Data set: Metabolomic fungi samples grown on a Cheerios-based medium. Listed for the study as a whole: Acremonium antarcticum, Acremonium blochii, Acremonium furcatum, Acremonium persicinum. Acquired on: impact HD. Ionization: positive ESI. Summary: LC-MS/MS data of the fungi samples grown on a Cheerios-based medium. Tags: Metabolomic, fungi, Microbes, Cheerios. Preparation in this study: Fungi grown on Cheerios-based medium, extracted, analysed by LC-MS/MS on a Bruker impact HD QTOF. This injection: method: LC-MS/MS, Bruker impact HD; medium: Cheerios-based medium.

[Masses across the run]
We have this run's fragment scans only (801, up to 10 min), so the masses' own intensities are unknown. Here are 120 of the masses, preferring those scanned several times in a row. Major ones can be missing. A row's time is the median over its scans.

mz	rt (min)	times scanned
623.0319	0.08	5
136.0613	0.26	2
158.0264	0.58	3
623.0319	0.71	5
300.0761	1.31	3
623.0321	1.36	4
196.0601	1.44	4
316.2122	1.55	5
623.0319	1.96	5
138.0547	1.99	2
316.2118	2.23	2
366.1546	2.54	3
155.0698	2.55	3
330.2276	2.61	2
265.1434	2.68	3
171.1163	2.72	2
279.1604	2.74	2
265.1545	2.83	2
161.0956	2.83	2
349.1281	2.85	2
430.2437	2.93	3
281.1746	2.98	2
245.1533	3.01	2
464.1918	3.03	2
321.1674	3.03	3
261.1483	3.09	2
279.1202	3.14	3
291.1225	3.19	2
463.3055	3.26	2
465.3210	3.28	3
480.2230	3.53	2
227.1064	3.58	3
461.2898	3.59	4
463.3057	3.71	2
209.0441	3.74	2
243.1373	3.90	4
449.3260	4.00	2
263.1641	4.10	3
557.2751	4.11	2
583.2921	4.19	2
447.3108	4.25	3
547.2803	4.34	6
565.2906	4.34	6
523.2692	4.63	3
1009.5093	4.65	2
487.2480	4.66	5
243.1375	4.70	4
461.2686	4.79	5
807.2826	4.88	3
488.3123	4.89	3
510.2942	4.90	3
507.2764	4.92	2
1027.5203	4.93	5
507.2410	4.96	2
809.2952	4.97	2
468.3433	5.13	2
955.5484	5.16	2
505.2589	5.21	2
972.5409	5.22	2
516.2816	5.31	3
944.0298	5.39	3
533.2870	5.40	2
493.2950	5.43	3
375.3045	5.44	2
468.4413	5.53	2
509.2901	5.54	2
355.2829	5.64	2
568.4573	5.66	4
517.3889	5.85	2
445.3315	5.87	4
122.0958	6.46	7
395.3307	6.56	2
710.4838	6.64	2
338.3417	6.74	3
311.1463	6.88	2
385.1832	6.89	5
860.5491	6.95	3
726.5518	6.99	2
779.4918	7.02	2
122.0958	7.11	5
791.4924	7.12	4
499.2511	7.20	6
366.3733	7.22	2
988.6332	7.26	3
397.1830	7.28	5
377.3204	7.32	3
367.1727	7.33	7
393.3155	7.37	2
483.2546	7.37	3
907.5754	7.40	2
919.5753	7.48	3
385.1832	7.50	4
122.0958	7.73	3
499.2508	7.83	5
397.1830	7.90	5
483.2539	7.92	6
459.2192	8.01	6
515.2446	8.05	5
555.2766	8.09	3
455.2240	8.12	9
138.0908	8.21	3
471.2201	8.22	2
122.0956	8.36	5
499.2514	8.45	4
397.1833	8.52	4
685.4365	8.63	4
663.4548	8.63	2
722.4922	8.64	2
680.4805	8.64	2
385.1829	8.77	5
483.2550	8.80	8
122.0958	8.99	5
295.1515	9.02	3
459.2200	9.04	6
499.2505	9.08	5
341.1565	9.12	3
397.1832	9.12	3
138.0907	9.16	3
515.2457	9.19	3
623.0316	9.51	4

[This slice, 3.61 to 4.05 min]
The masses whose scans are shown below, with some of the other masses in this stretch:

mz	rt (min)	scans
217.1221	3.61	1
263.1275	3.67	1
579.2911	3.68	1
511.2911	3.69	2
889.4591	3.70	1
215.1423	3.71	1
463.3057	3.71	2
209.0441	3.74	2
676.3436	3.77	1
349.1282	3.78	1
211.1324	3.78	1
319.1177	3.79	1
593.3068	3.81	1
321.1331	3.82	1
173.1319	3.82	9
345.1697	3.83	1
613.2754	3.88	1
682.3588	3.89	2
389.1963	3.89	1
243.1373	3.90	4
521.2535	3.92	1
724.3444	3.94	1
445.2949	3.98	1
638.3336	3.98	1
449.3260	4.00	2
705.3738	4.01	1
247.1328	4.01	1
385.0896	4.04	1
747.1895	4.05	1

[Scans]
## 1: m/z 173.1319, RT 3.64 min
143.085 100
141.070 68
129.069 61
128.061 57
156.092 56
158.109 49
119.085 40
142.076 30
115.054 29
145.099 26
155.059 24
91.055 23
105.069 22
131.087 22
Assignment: Composition C13H17+; not identified further.
Assigned peaks:
91.055 C7H7+ (C6H10 lost)
105.069 C8H9+ (C5H8 lost)
115.054 C9H7+ (C4H10 lost)
119.085 C9H11+ (C4H6 lost)
129.069 C10H9+ (C3H8 lost)
143.085 C11H11+ (C2H6 lost)

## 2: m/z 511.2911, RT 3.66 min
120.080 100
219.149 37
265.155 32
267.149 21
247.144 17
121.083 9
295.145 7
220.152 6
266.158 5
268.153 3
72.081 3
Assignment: Likely formula C28H38N4O5 ([M+H]+, ion C28H39N4O5+). Likely class: Polypeptides.
Assigned peaks:
120.080 C8H10N+
219.149 C13H19N2O+
247.144 C14H19N2O2+
265.155 C14H21N2O3+
267.149 C17H19N2O+
295.145 C18H19N2O2+
Chance of each structure for C28H38N4O5 [M+H]+:
CC(C)C(N)C(=O)NC(Cc1ccccc1)C(=O)NC(Cc1ccccc1)C(=O)NC(C(=O)O)C(C)C (in silico), p=0.20
Bilaid A, CC(C)C(NC(=O)C(N)Cc1ccccc1)C(=O)NC(C(=O)NC(Cc1ccccc1)C(=O)O)C(C)C, p=0.05
other, p=0.75

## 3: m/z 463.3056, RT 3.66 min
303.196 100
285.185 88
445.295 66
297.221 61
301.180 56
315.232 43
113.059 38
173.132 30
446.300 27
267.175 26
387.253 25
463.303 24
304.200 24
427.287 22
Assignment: Likely formula C27H42O6 ([M+H]+, ion C27H43O6+).
Assigned peaks:
113.059 C6H9O2+
285.185 C19H25O2+
297.221 C21H29O+
301.180 C19H25O3+
303.196 C19H27O3+
315.232 C21H31O2+
387.253 C24H35O4+ (C3H8O2 lost)
427.287 C27H39O4+ (2 H2O lost)
445.295 C27H41O5+ (H2O lost)
463.303 C27H43O6+ (precursor)

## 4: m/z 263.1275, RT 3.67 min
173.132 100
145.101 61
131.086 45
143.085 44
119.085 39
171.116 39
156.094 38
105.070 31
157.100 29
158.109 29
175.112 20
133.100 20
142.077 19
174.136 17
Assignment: Likely formula C15H18O4 ([M+H]+, ion C15H19O4+).
Assigned peaks:
105.070 C8H9+
119.085 C9H11+
131.086 C10H11+
133.100 C10H13+
143.085 C11H11+
145.101 C11H13+
157.100 C12H13+
171.116 C13H15+ (C2H4O4 lost)
175.112 C12H15O+ (C3H4O3 lost)

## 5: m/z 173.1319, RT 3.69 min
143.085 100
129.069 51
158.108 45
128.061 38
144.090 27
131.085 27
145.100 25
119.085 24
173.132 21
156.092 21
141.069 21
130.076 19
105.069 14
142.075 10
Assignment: Composition C13H17+; not identified further.
Assigned peaks:
105.069 C8H9+ (C5H8 lost)
119.085 C9H11+ (C4H6 lost)
129.069 C10H9+ (C3H8 lost)
131.085 C10H11+ (C3H6 lost)
143.085 C11H11+ (C2H6 lost)
145.100 C11H13+ (C2H4 lost)

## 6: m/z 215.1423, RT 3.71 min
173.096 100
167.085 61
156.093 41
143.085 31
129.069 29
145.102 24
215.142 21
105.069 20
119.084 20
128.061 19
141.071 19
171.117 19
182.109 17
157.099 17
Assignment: Composition C15H19O+; not identified further.
Assigned peaks:
105.069 C8H9+
119.084 C9H11+ (C6H8O lost)
129.069 C10H9+ (C5H10O lost)
141.071 C11H9+ (C4H10O lost)
143.085 C11H11+ (C4H8O lost)
145.102 C11H13+ (C4H6O lost)
167.085 C13H11+
171.117 C13H15+ (C2H4O lost)
173.096 C12H13O+ (C3H6 lost)
215.142 C15H19O+ (precursor)

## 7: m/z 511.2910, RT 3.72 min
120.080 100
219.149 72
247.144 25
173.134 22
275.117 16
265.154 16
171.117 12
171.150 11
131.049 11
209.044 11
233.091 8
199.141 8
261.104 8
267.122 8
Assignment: Best ion formula, uncertain: C28H39N4O5+.
Assigned peaks:
120.080 C8H10N+
131.049 C9H7O+
171.117 C13H15+
219.149 C13H19N2O+
233.091 C12H13N2O3+
247.144 C14H19N2O2+
265.154 C14H21N2O3+
275.117 C18H15N2O+
Chance of each structure for C28H38N4O5 [M+H]+:
Bilaid A, CC(C)C(NC(=O)C(N)Cc1ccccc1)C(=O)NC(C(=O)NC(Cc1ccccc1)C(=O)O)C(C)C, p=0.21
other, p=0.79

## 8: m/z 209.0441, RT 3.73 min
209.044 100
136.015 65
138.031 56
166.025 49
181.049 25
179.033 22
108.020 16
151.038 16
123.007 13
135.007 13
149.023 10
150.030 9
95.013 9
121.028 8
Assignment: Composition C10H9O5+; not identified further.
Assigned peaks:
95.013 C5H3O2+
121.028 C7H5O2+ (C3H4O3 lost)
149.023 C8H5O3+ (C2H4O2 lost)
151.038 C8H7O3+ (C2H2O2 lost)
179.033 C9H7O4+ (CH2O lost)
181.049 C9H9O4+ (CO lost)
209.044 C10H9O5+ (precursor)

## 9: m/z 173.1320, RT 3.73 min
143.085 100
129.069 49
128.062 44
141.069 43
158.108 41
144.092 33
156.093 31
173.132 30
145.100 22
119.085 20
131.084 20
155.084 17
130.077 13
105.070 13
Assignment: Composition C13H17+; not identified further.
Assigned peaks:
105.070 C8H9+ (C5H8 lost)
119.085 C9H11+ (C4H6 lost)
129.069 C10H9+ (C3H8 lost)
143.085 C11H11+ (C2H6 lost)
145.100 C11H13+ (C2H4 lost)

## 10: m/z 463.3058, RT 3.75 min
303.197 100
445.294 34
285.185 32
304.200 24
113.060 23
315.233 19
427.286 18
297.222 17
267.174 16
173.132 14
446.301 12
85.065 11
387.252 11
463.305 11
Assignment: Likely formula C27H42O6 ([M+H]+, ion C27H43O6+). Likely class: Steroids and steroid derivatives.
Assigned peaks:
85.065 C5H9O+
113.060 C6H9O2+
285.185 C19H25O2+
297.222 C21H29O+
303.197 C19H27O3+
315.233 C21H31O2+
387.252 C24H35O4+ (C3H8O2 lost)
427.286 C27H39O4+ (2 H2O lost)
445.294 C27H41O5+ (H2O lost)
463.305 C27H43O6+ (precursor)

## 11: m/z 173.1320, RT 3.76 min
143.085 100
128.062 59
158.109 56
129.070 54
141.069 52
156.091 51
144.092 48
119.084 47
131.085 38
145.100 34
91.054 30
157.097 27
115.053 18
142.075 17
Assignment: Composition C13H17+; not identified further.
Assigned peaks:
91.054 C7H7+ (C6H10 lost)
115.053 C9H7+ (C4H10 lost)
119.084 C9H11+ (C4H6 lost)
129.070 C10H9+ (C3H8 lost)
131.085 C10H11+ (C3H6 lost)
143.085 C11H11+ (C2H6 lost)
145.100 C11H13+ (C2H4 lost)

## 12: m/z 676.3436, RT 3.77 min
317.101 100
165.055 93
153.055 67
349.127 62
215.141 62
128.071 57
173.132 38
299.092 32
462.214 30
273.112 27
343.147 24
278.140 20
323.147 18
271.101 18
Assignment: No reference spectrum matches. No formula scored well.

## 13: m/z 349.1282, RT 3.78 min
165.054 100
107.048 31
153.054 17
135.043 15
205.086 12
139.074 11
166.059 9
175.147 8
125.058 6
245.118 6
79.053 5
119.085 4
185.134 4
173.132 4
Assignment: Likely formula C18H20O7 ([M+H]+, ion C18H21O7+).
Assigned peaks:
79.053 C6H7+
107.048 C7H7O+
119.085 C9H11+
125.058 C7H9O2+
135.043 C8H7O2+
139.074 C8H11O2+
153.054 C8H9O3+
165.054 C9H9O3+
185.134 C14H17+
205.086 C12H13O3+
245.118 C15H17O3+
Chance of each structure:
COC1(C)C(O)C(=O)C(C)=C2Oc3c(C)c(O)cc(C)c3C(=O)OC21 as [M+H]+, p=0.06
Roseopurpurin A, COC1(C)C(O)C(O)=C(C)C(=O)C1Oc1c(C)c(O)cc(C)c1C(=O)O as [M+H-H2O]+, p=0.05
Roseopurpurin C, COC1(C)C(O)C(=O)C(C)=C2OC(=O)c3c(C)cc(O)c(C)c3OC21 as [M+H]+, p=0.05
other, p=0.84

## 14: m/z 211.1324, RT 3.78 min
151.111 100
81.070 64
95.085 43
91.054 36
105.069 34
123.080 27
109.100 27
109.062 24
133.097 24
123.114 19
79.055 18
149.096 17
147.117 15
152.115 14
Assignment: Likely formula C12H18O3 ([M+H]+, ion C12H19O3+).
Assigned peaks:
79.055 C6H7+
81.070 C6H9+
91.054 C7H7+
95.085 C7H11+
105.069 C8H9+
109.100 C8H13+
147.117 C11H15+ (CH2O2 + H2O lost)
149.096 C10H13O+ (C2H6O2 lost)
151.111 C10H15O+ (C2H4O2 lost)

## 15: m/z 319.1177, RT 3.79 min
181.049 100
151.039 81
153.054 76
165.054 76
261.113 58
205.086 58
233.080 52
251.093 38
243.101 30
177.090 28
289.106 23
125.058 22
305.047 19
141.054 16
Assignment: Likely formula C17H18O6 ([M+H]+, ion C17H19O6+).
Assigned peaks:
125.058 C7H9O2+
141.054 C7H9O3+
151.039 C8H7O3+
153.054 C8H9O3+
165.054 C9H9O3+
177.090 C11H13O2+
181.049 C9H9O4+
205.086 C12H13O3+
233.080 C13H13O4+ (C4H6O2 lost)
243.101 C15H15O3+ (C2H4O3 lost)
251.093 C13H15O5+ (C4H4O lost)
261.113 C15H17O4+ (C2H2O2 lost)
289.106 C16H17O5+ (CH2O lost)
Chance of each structure for C17H18O6 [M+H]+:
Dechlorogriseofulvin, COC1=CC(=O)CC(C)C12Oc1cc(OC)cc(OC)c1C2=O, p=0.43
COC1=CC(=O)C2(Oc3cc(OC)cc(OC)c3C2=O)C(C)C1, p=0.03
other, p=0.54

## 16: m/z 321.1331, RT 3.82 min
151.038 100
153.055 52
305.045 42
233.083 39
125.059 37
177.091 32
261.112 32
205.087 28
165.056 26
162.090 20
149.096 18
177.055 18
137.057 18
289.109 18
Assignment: Likely formula C17H20O6 ([M+H]+, ion C17H21O6+).
Assigned peaks:
125.059 C7H9O2+
149.096 C10H13O+
151.038 C8H7O3+
153.055 C8H9O3+
177.055 C10H9O3+
177.091 C11H13O2+
205.087 C12H13O3+
261.112 C15H17O4+ (C2H4O2 lost)
Chance of each structure for C17H20O6 [M+H]+:
Aculeatusquinone B, COC1(C)C(=O)C(O)=C(C)C(=O)C1Oc1cc(C)cc(O)c1C, p=0.21
COC1(C)C(=O)C(Oc2cc(C)cc(O)c2C)=C(C)C(=O)C1O, p=0.08
other, p=0.71

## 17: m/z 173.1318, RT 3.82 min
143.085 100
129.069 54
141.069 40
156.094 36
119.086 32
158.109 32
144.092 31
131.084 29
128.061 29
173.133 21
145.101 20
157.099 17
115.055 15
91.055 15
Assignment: Composition C13H17+; not identified further.
Assigned peaks:
91.055 C7H7+ (C6H10 lost)
115.055 C9H7+ (C4H10 lost)
119.086 C9H11+ (C4H6 lost)
129.069 C10H9+ (C3H8 lost)
131.084 C10H11+ (C3H6 lost)
143.085 C11H11+ (C2H6 lost)
145.101 C11H13+ (C2H4 lost)

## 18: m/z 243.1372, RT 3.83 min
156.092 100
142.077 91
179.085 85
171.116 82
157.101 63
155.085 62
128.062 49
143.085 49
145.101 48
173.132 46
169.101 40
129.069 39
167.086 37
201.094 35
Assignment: Best ion formula, uncertain: C16H19O2+.
Assigned peaks:
129.069 C10H9+
143.085 C11H11+
145.101 C11H13+ (C5H6O2 lost)
155.085 C12H11+ (C4H8O2 lost)
157.101 C12H13+ (C4H6O2 lost)
167.086 C13H11+ (C3H8O2 lost)
169.101 C13H13+ (C3H6O2 lost)
171.116 C13H15+ (C3H4O2 lost)
179.085 C14H11+

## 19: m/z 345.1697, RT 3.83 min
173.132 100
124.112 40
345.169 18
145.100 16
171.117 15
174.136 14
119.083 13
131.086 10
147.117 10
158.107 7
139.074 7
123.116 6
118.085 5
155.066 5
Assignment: Likely formula C20H24O5 ([M+H]+, ion C20H25O5+).
Assigned peaks:
123.116 C9H15+
131.086 C10H11+
145.100 C11H13+
147.117 C11H15+
171.117 C13H15+
345.169 C20H25O5+ (precursor)

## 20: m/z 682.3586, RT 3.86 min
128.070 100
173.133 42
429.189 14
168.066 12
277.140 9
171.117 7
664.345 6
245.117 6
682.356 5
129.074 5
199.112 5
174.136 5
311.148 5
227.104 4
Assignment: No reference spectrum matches. No formula scored well. Fragments with one fitting formula: 171.117 C13H15+.

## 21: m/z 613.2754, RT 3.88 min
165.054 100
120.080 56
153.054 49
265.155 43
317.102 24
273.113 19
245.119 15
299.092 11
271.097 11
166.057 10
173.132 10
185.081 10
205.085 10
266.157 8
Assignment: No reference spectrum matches. No formula scored well. Fragments with one fitting formula: 120.080 C8H10N+.

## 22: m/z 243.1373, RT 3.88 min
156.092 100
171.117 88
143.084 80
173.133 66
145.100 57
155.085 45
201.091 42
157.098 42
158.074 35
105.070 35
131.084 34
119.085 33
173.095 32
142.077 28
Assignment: Best ion formula, uncertain: C16H19O2+.
Assigned peaks:
105.070 C8H9+
119.085 C9H11+
131.084 C10H11+
143.084 C11H11+
145.100 C11H13+ (C5H6O2 lost)
155.085 C12H11+ (C4H8O2 lost)
171.117 C13H15+ (C3H4O2 lost)
173.095 C12H13O+ (C4H6O lost)
201.091 C13H13O2+ (C3H6 lost)

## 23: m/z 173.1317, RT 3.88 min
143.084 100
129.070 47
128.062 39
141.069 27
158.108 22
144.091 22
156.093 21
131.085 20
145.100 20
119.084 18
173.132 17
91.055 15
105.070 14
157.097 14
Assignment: Composition C13H17+; not identified further.
Assigned peaks:
91.055 C7H7+ (C6H10 lost)
105.070 C8H9+ (C5H8 lost)
119.084 C9H11+ (C4H6 lost)
129.070 C10H9+ (C3H8 lost)
131.085 C10H11+ (C3H6 lost)
143.084 C11H11+ (C2H6 lost)
145.100 C11H13+ (C2H4 lost)

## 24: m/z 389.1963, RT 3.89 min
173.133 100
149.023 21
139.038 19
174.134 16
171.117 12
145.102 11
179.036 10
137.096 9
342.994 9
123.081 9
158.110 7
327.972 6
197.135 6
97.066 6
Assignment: Best ion formula, uncertain: C22H29O6+.
Assigned peaks:
97.066 C6H9O+
137.096 C9H13O+
139.038 C7H7O3+
145.102 C11H13+
149.023 C8H5O3+
171.117 C13H15+

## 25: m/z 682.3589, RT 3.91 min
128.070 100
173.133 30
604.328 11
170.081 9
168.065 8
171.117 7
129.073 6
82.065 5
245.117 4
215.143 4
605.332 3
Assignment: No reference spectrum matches. Formula candidates: C38H52NO10+ 0.70; C35H56NO10S+ 0.11. Top candidate: [M+H]+ of C38H51NO10. Under C38H52NO10+: assigned product ions: 604.328 C36H46NO7+, 245.117 C15H17O3+, 215.143 C15H19O+, 171.117 C13H15+, 170.081 C8H12NO3+, 168.065 C8H10NO3+, 128.070 C6H10NO2+, 82.065 C5H8N+.

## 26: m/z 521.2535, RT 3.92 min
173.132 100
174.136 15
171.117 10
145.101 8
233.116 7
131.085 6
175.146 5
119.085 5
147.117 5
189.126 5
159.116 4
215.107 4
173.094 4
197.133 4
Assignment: Best ion formula, uncertain: C31H37O7+.
Assigned peaks:
119.085 C9H11+
131.085 C10H11+
145.101 C11H13+
147.117 C11H15+
159.116 C12H15+
171.117 C13H15+
173.094 C12H13O+
189.126 C13H17O+
215.107 C14H15O2+
233.116 C14H17O3+

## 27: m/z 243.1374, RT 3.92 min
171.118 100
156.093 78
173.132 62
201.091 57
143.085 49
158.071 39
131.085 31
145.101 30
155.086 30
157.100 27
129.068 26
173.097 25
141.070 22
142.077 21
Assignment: Best ion formula, uncertain: C16H19O2+.
Assigned peaks:
131.085 C10H11+
141.070 C11H9+
143.085 C11H11+
145.101 C11H13+ (C5H6O2 lost)
155.086 C12H11+ (C4H8O2 lost)
157.100 C12H13+ (C4H6O2 lost)
171.118 C13H15+ (C3H4O2 lost)
173.097 C12H13O+ (C4H6O lost)
201.091 C13H13O2+ (C3H6 lost)

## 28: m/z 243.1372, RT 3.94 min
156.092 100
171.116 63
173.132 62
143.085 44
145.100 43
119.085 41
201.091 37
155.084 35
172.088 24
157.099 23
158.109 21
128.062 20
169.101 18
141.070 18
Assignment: Best ion formula, uncertain: C16H19O2+.
Assigned peaks:
119.085 C9H11+
141.070 C11H9+
143.085 C11H11+
145.100 C11H13+ (C5H6O2 lost)
155.084 C12H11+ (C4H8O2 lost)
169.101 C13H13+ (C3H6O2 lost)
171.116 C13H15+ (C3H4O2 lost)
201.091 C13H13O2+ (C3H6 lost)

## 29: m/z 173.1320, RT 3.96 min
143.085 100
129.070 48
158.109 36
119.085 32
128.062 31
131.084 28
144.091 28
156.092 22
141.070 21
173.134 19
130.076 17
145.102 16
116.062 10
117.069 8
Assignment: Composition C13H17+; not identified further.
Assigned peaks:
117.069 C9H9+ (C4H8 lost)
119.085 C9H11+ (C4H6 lost)
129.070 C10H9+ (C3H8 lost)
131.084 C10H11+ (C3H6 lost)
143.085 C11H11+ (C2H6 lost)
145.102 C11H13+ (C2H4 lost)

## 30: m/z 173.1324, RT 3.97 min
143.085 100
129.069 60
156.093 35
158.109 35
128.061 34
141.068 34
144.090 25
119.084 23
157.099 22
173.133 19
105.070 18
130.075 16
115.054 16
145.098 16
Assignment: Composition C13H17+; not identified further.
Assigned peaks:
105.070 C8H9+ (C5H8 lost)
115.054 C9H7+ (C4H10 lost)
119.084 C9H11+ (C4H6 lost)
129.069 C10H9+ (C3H8 lost)
143.085 C11H11+ (C2H6 lost)

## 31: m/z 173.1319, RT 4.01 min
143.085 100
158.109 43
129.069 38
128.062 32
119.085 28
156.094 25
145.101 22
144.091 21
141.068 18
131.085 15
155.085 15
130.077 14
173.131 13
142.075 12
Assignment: Composition C13H17+; not identified further.
Assigned peaks:
119.085 C9H11+ (C4H6 lost)
129.069 C10H9+ (C3H8 lost)
131.085 C10H11+ (C3H6 lost)
143.085 C11H11+ (C2H6 lost)
145.101 C11H13+ (C2H4 lost)

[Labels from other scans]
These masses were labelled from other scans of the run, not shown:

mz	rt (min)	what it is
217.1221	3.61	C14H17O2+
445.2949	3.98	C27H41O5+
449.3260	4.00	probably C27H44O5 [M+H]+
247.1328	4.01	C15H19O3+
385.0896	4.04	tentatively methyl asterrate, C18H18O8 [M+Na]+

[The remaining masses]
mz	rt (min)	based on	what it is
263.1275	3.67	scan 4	probably C15H18O4 [M+H]+
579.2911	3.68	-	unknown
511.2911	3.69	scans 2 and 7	probably C28H38N4O5 [M+H]+
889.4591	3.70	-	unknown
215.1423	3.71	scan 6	C15H19O+
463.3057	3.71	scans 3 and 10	probably C27H42O6 [M+H]+
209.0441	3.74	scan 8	C10H9O5+
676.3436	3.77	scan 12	unknown
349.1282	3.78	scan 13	probably C18H20O7 [M+H]+
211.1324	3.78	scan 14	probably C12H18O3 [M+H]+
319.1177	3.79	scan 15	probably C17H18O6 [M+H]+
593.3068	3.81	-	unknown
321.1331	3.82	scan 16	probably C17H20O6 [M+H]+
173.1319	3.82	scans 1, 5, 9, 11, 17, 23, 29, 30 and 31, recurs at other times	C13H17+ (perhaps background, or a peak's tail)
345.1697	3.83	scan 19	probably C20H24O5 [M+H]+
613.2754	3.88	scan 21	unknown
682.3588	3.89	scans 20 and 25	unknown
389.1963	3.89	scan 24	tentatively C22H29O6+
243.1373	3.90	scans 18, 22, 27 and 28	tentatively C16H19O2+
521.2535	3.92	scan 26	tentatively C31H37O7+
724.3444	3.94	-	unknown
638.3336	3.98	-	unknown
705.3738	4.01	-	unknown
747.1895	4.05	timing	probably [2M+Na]+ of the molecule that gives 385.0896 (tentatively methyl asterrate)

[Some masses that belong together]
- At 4.04 min, 2 masses probably come from one molecule, tentatively methyl asterrate (C18H18O8): 385.0896 [M+Na]+ and 747.1895 [2M+Na]+.